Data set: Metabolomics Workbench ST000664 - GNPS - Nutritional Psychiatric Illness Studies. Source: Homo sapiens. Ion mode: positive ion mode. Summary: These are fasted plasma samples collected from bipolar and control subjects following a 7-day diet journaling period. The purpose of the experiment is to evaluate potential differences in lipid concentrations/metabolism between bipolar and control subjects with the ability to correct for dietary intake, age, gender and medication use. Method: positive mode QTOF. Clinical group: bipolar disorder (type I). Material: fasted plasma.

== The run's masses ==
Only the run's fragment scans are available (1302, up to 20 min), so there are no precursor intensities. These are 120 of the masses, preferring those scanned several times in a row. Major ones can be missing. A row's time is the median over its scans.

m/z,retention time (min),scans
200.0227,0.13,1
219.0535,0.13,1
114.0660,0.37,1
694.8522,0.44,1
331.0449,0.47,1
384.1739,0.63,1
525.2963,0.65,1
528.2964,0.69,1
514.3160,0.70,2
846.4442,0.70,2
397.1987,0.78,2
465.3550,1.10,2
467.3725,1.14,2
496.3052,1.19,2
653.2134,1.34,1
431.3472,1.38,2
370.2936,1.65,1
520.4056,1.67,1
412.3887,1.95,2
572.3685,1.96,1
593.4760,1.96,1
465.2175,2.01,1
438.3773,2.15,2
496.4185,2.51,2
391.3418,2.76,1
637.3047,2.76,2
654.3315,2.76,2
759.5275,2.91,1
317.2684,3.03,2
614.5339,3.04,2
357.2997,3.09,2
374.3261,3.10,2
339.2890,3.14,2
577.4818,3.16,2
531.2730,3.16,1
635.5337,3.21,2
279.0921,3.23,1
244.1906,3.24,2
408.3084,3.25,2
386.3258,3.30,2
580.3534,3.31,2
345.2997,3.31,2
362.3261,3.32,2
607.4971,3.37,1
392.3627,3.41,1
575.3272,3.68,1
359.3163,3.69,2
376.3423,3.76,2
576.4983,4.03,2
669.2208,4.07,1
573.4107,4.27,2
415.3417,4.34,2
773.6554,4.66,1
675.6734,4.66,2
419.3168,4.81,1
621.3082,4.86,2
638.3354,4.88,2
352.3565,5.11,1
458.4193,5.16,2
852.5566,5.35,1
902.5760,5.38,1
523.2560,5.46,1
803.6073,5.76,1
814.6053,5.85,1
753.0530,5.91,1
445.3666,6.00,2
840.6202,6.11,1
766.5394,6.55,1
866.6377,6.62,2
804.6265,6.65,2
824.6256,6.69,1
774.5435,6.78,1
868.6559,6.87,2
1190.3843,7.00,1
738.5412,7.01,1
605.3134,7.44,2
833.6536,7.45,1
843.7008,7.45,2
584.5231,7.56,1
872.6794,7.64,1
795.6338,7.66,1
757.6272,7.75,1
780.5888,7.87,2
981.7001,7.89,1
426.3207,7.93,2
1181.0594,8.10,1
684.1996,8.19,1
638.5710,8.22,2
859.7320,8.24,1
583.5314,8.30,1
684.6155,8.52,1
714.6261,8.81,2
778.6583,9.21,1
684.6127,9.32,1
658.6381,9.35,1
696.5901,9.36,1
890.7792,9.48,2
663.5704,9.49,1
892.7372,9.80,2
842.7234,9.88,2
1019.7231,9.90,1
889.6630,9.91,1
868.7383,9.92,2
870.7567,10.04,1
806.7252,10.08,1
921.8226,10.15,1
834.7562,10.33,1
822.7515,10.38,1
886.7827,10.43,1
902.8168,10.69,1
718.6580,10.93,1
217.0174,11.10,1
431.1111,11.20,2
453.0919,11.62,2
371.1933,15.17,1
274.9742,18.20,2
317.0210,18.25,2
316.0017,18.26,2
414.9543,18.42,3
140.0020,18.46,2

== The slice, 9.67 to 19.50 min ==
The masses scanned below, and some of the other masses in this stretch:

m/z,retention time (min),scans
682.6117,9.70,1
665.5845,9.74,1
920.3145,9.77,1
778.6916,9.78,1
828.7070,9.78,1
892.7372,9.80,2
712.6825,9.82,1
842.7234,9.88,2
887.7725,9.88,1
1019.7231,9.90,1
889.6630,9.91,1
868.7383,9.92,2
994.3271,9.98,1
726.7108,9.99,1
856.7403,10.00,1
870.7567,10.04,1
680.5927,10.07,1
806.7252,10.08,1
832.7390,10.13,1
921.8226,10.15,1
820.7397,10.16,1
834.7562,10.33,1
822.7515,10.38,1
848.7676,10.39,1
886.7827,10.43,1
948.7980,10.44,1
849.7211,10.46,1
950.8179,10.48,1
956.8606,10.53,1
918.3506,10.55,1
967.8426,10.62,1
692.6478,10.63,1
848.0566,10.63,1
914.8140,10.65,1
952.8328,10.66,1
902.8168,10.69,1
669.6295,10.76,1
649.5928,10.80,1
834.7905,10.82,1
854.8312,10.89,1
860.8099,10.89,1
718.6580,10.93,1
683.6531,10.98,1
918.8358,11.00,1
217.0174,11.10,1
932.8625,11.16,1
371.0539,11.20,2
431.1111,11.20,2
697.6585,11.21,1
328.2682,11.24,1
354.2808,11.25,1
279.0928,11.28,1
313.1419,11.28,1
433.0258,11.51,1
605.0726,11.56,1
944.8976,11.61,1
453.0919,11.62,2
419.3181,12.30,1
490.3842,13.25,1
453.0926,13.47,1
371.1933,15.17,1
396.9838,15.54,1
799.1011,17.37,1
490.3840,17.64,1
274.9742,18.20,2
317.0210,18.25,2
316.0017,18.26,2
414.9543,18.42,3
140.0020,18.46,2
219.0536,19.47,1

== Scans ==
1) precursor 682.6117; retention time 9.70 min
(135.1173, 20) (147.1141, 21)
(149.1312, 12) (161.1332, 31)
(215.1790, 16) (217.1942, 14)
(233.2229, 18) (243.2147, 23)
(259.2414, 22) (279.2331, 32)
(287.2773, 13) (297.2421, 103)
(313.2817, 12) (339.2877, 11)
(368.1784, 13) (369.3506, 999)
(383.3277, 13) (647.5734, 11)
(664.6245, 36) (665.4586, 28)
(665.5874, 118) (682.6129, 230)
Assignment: Lipid CE 18:2;O (C45H76O3, [M+NH4]+); chains and positions are not fixed. Confidence 0.98.
Annotated peaks:
297.2421 C18H33O3+
369.3506 C27H45+
665.5874 C45H77O3+
682.6129 C45H80NO3+ (precursor)

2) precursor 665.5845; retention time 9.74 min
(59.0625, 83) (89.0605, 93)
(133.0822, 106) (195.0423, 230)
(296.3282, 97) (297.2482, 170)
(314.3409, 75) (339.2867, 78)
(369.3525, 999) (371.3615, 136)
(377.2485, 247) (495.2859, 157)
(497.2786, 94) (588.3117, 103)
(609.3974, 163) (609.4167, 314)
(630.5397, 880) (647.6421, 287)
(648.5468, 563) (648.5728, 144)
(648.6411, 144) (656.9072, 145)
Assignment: Elutes with scan 1, and together they fit one molecule, C45H76O3, as [M+NH4]+ there and [M+H]+ here. A weak lead: CE 18:2;O, C45H76O3, [M+H]+.

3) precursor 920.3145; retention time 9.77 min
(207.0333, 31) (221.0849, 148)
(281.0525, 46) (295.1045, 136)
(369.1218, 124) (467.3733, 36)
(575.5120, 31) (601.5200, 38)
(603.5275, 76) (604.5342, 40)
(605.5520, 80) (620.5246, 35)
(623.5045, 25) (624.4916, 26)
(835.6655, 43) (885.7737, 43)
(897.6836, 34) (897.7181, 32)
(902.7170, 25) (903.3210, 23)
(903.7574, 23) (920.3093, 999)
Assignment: Reads as siloxane background ion. A better scan would help confirm this. Confidence 0.93.

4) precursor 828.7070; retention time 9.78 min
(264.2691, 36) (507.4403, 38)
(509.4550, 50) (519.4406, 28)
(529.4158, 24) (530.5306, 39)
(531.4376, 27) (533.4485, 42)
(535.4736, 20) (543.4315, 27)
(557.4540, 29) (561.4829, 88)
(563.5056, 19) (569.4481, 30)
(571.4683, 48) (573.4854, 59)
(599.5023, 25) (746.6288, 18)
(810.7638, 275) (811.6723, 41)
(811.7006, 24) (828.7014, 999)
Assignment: Tentative composition C52H94NO6+.

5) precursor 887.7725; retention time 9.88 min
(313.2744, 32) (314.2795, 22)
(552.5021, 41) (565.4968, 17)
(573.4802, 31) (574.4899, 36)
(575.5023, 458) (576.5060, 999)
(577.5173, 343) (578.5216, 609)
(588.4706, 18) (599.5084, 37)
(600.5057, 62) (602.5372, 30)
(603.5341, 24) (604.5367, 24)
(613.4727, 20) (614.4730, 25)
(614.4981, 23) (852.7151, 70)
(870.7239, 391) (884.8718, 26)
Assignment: Tentative composition C55H103N2O6+. Another ion of the same compound would help confirm this. Confidence 0.68.

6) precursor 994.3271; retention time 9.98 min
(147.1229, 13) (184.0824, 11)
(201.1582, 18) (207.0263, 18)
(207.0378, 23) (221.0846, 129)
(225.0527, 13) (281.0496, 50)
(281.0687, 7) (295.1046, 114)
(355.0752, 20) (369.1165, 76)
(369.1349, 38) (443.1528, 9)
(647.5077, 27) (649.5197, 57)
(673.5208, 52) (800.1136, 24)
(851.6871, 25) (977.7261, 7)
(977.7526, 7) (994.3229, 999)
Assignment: Reads as siloxane background ion. A better scan would help confirm this. Confidence 0.93.

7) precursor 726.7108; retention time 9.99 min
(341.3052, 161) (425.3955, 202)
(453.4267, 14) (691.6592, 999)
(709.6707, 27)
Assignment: Candidate ion formulas, none certain: C49H92NO2+ 0.46.

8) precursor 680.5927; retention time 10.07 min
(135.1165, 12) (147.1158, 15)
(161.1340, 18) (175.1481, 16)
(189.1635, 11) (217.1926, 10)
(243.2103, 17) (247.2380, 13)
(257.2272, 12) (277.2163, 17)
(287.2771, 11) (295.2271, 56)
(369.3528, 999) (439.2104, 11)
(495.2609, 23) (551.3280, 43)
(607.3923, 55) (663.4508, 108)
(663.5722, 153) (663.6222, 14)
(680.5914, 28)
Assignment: Likely formula C45H74O3 ([M+NH4]+, ion C45H78NO3+). Confidence 1.00. Class: Steroids and steroid derivatives.
Annotated peaks:
295.2271 C18H31O3+
369.3528 C27H45+
663.5722 C45H75O3+
680.5914 C45H78NO3+ (precursor)

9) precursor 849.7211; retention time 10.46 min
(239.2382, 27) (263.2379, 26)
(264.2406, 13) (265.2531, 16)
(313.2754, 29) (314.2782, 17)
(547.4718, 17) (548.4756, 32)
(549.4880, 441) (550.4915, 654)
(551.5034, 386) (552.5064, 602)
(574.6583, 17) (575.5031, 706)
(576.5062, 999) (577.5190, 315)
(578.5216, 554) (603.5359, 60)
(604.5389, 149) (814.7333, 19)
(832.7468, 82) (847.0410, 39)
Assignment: Tentative composition C52H97O8+.

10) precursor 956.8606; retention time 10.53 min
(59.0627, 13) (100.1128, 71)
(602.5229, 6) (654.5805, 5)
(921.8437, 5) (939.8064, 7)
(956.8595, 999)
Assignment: Tentative composition C61H114NO6+. A better scan would help confirm this. Confidence 0.74.
Annotated peaks:
654.5805 C43H76NO3+
956.8595 C61H114NO6+ (precursor)

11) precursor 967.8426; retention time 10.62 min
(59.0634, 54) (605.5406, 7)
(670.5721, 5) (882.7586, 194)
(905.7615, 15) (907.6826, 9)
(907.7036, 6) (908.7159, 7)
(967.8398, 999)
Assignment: Tentative composition C61H111N2O6+. Another ion of the same compound would help confirm this. Confidence 0.67.
Annotated peaks:
882.7586 C56H100NO6+
967.8398 C61H111N2O6+ (precursor)

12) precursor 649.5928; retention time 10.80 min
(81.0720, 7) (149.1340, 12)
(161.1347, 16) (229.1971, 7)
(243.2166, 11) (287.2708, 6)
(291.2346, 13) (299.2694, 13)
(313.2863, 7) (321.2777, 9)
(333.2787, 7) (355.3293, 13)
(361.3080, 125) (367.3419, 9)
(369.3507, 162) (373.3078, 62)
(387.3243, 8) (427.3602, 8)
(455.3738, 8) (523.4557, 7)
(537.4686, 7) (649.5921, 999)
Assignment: A weak lead: CE 18:2, C45H76O2, [M+H]+. Confidence 0.55.
Annotated peaks:
149.1340 C11H17+
229.1971 C17H25+
291.2346 C19H31O2+
321.2777 C21H37O2+
333.2787 C22H37O2+
361.3080 C24H41O2+
369.3507 C27H45+
373.3078 C25H41O2+
387.3243 C26H43O2+
427.3602 C29H47O2+
523.4557 C36H59O2+
537.4686 C37H61O2+
649.5921 C45H77O2+ (precursor)

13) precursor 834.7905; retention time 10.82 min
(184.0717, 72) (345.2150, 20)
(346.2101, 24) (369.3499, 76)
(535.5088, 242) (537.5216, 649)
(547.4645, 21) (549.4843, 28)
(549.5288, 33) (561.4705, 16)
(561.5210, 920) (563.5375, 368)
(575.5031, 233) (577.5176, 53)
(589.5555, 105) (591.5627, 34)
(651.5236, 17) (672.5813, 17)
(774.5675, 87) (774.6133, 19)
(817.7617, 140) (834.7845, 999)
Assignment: Likely formula C53H100O5 ([M+NH4]+, ion C53H104NO5+). Confidence 0.99. Class: Glycerolipids.
Annotated peaks:
369.3499 C27H45+
535.5088 C35H67O3+
537.5216 C35H69O3+
561.5210 C37H69O3+
563.5375 C37H71O3+
577.5176 C37H69O4+
589.5555 C39H73O3+
817.7617 C53H101O5+
834.7845 C53H104NO5+ (precursor)

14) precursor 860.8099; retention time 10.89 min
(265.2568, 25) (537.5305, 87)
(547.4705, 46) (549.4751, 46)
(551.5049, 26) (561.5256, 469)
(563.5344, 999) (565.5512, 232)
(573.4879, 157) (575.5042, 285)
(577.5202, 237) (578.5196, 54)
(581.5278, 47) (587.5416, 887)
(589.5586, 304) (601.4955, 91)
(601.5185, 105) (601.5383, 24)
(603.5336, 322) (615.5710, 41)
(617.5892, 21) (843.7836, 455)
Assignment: The ion is C55H106NO5+. Confidence 0.99. Class: Glycerolipids.
Annotated peaks:
547.4705 C35H63O4+
561.5256 C37H69O3+
575.5042 C37H67O4+
577.5202 C37H69O4+
578.5196 C36H68NO4+
587.5416 C39H71O3+
589.5586 C39H73O3+
603.5336 C39H71O4+
615.5710 C41H75O3+
843.7836 C55H103O5+

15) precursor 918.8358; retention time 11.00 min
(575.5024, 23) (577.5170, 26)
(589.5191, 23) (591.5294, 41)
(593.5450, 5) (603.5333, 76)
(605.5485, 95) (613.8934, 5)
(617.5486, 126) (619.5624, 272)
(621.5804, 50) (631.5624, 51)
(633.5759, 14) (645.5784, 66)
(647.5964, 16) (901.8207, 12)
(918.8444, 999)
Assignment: Tentative composition C58H110NO6+.

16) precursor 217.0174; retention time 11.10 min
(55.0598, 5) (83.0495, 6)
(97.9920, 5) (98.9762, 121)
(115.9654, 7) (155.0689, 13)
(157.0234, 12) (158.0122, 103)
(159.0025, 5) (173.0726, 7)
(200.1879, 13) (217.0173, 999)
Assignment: Probably not a sample metabolite as such: iron adduct ion, FeC10H11NO+. Confidence 0.55.

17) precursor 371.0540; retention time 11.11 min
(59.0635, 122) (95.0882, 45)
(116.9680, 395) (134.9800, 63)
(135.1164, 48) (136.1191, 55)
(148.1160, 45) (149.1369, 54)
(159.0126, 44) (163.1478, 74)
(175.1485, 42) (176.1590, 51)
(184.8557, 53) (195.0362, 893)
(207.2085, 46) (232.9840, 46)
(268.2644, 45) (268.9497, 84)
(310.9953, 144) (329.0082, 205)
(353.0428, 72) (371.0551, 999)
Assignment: Reads as metal adduct ion. A better scan would help confirm this. Confidence 0.76.

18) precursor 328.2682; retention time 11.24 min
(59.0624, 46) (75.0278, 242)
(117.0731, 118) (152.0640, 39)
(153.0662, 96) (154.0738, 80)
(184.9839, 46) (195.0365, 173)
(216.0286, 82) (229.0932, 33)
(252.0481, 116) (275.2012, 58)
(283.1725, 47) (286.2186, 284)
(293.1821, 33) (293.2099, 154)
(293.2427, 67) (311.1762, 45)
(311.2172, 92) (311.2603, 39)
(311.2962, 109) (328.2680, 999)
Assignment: Unassigned.

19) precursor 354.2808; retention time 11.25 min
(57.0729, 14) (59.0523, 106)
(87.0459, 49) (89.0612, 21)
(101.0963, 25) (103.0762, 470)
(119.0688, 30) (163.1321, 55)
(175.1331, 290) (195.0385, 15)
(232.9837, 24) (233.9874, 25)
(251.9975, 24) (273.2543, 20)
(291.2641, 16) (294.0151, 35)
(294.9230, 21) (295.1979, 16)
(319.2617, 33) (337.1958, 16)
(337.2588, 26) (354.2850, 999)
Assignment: Likely formula C17H36O6 ([M+NH4]+, ion C17H40NO6+). Confidence 0.83. Class: Organooxygen compounds.
Candidates for C17H36O6 [M+NH4]+, with the chance of each:
CCCCOCCOCCOCOCCOCCOCCCC (0.36)
none of these (0.64)
Annotated peaks:
101.0963 C6H13O+
103.0762 C5H11O2+
163.1321 C8H19O3+
175.1331 C9H19O3+
337.2588 C17H37O6+
354.2850 C17H40NO6+ (precursor)

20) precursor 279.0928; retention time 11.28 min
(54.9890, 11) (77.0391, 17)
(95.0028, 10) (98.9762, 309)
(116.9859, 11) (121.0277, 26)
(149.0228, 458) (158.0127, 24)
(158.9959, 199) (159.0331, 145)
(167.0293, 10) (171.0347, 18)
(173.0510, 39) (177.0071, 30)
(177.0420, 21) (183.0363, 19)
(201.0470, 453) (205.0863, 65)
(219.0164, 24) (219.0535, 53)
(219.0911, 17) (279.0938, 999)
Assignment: The ion is C18H16OP+.

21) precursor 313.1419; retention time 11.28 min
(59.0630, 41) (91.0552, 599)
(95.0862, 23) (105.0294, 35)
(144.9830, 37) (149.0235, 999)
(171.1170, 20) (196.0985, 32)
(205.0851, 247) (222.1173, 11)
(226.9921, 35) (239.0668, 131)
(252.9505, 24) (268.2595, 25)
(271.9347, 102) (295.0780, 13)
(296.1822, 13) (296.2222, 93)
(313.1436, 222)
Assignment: Candidate ion formulas, none certain: C12H26O7P+ 0.21. Small ions: 91.0552 C7H7+.

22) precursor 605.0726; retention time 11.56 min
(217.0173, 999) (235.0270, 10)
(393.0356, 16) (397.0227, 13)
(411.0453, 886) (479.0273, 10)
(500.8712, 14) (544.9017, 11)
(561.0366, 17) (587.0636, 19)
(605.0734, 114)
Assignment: Candidate ion formulas, none certain: C21H21N2O19+ 0.13.

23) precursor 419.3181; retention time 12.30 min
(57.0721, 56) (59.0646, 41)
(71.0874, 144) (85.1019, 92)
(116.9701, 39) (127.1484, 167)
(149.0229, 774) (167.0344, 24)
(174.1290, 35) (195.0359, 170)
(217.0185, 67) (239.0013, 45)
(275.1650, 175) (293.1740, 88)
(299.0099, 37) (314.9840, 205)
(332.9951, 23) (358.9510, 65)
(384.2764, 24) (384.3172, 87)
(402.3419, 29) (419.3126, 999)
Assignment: Tentative composition C26H43O4+. Confidence 0.84. Class: Benzene and substituted derivatives.
Candidates for C26H42O4 [M+H]+, with the chance of each:
Diisononyl phthalate, CC(C)CCCCCCOC(=O)c1ccccc1C(=O)OCCCCCCC(C)C (0.07)
bis(4,5-dimethylheptyl) benzene-1,2-dicarboxylate, CCC(C)C(C)CCCOC(=O)c1ccccc1C(=O)OCCCC(C)C(C)CC (0.04)
Octyl decyl phthalate, CCCCCCCCCCOC(=O)c1ccccc1C(=O)OCCCCCCCC (0.04)
none of these (0.85)
Annotated peaks:
85.1019 C6H13+
127.1484 C9H19+
149.0229 C8H5O3+
275.1650 C17H23O3+
293.1740 C17H25O4+
419.3126 C26H43O4+ (precursor)

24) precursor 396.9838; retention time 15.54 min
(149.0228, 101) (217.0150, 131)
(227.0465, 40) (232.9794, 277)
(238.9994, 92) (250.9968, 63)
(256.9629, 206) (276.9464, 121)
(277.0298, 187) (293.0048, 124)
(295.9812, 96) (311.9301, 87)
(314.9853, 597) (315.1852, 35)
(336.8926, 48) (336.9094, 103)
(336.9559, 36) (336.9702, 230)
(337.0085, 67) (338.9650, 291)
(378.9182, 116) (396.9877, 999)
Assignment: Reads as inorganic or metal-containing ion. Confidence 0.80.

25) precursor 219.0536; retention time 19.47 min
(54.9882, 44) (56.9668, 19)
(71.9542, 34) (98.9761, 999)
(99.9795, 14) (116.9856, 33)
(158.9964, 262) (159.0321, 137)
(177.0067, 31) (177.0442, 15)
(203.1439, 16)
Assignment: Reads as metal adduct ion. Confidence 0.60.

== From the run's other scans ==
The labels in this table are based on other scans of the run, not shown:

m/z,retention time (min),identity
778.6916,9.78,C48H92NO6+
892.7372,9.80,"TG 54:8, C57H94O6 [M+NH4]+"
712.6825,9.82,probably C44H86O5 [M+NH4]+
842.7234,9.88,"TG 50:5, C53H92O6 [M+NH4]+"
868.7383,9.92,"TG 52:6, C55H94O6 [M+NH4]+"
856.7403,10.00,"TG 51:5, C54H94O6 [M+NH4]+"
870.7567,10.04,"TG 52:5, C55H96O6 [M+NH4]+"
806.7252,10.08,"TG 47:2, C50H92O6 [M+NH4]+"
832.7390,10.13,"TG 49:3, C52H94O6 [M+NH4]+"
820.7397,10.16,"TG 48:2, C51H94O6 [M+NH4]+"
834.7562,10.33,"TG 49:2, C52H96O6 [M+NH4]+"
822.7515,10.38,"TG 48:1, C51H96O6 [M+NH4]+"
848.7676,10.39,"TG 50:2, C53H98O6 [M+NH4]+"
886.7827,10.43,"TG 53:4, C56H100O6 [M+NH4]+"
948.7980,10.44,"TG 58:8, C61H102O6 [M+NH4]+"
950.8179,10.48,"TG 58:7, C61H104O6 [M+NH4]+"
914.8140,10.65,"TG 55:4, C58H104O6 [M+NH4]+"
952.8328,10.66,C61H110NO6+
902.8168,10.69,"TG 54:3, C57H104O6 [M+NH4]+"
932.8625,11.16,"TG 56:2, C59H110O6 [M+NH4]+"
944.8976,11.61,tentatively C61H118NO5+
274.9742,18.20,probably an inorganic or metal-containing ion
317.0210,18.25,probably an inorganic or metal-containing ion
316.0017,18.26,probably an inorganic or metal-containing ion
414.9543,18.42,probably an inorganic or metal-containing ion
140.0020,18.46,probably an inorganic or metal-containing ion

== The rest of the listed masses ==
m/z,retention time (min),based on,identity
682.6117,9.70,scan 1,"CE 18:2;O, C45H76O3 [M+NH4]+"
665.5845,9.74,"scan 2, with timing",probably [M+H]+ of the molecule that gives 682.6117 (CE 18:2;O)
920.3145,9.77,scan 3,probably a siloxane background ion
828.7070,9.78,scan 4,tentatively C52H94NO6+
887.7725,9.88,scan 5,tentatively C55H103N2O6+
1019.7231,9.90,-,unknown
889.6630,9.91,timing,probably [M+K]+ of the molecule that gives 868.7383 (TG 52:6)
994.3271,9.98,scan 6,probably a siloxane background ion
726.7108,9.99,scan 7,unknown
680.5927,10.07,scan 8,probably C45H74O3 [M+NH4]+
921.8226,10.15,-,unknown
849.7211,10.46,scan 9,tentatively C52H97O8+
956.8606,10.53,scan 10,tentatively C61H114NO6+
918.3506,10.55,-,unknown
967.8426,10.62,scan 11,tentatively C61H111N2O6+
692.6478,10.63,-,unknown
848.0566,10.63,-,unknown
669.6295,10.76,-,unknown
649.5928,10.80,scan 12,"tentatively CE 18:2, C45H76O2 [M+H]+"
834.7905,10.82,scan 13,probably C53H100O5 [M+NH4]+
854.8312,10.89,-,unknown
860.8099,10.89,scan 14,C55H106NO5+
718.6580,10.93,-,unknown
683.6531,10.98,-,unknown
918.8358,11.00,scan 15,perhaps an isotope peak of C58H110NO6+
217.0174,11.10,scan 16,probably an iron adduct ion
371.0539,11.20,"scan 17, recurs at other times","probably a metal adduct ion (perhaps background, or a peak's tail)"
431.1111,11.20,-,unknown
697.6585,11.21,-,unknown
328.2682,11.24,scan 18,unknown
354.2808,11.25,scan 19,probably C17H36O6 [M+NH4]+
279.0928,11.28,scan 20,probably C18H16OP+
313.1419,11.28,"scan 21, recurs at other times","unknown (perhaps background, or a peak's tail)"
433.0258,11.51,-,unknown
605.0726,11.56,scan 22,unknown
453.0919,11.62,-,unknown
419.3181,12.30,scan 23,tentatively C26H43O4+
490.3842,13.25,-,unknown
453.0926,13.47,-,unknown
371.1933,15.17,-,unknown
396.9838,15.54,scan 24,probably an inorganic or metal-containing ion
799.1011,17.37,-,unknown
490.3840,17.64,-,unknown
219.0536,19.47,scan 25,probably a metal adduct ion

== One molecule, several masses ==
- At 9.70 min, 2 masses probably come from one molecule, CE 18:2;O (C45H76O3): 682.6117 [M+NH4]+ and 665.5845 [M+H]+.
- At 9.92 min, 2 masses probably come from one molecule, TG 52:6 (C55H94O6): 868.7383 [M+NH4]+ and 889.6630 [M+K]+.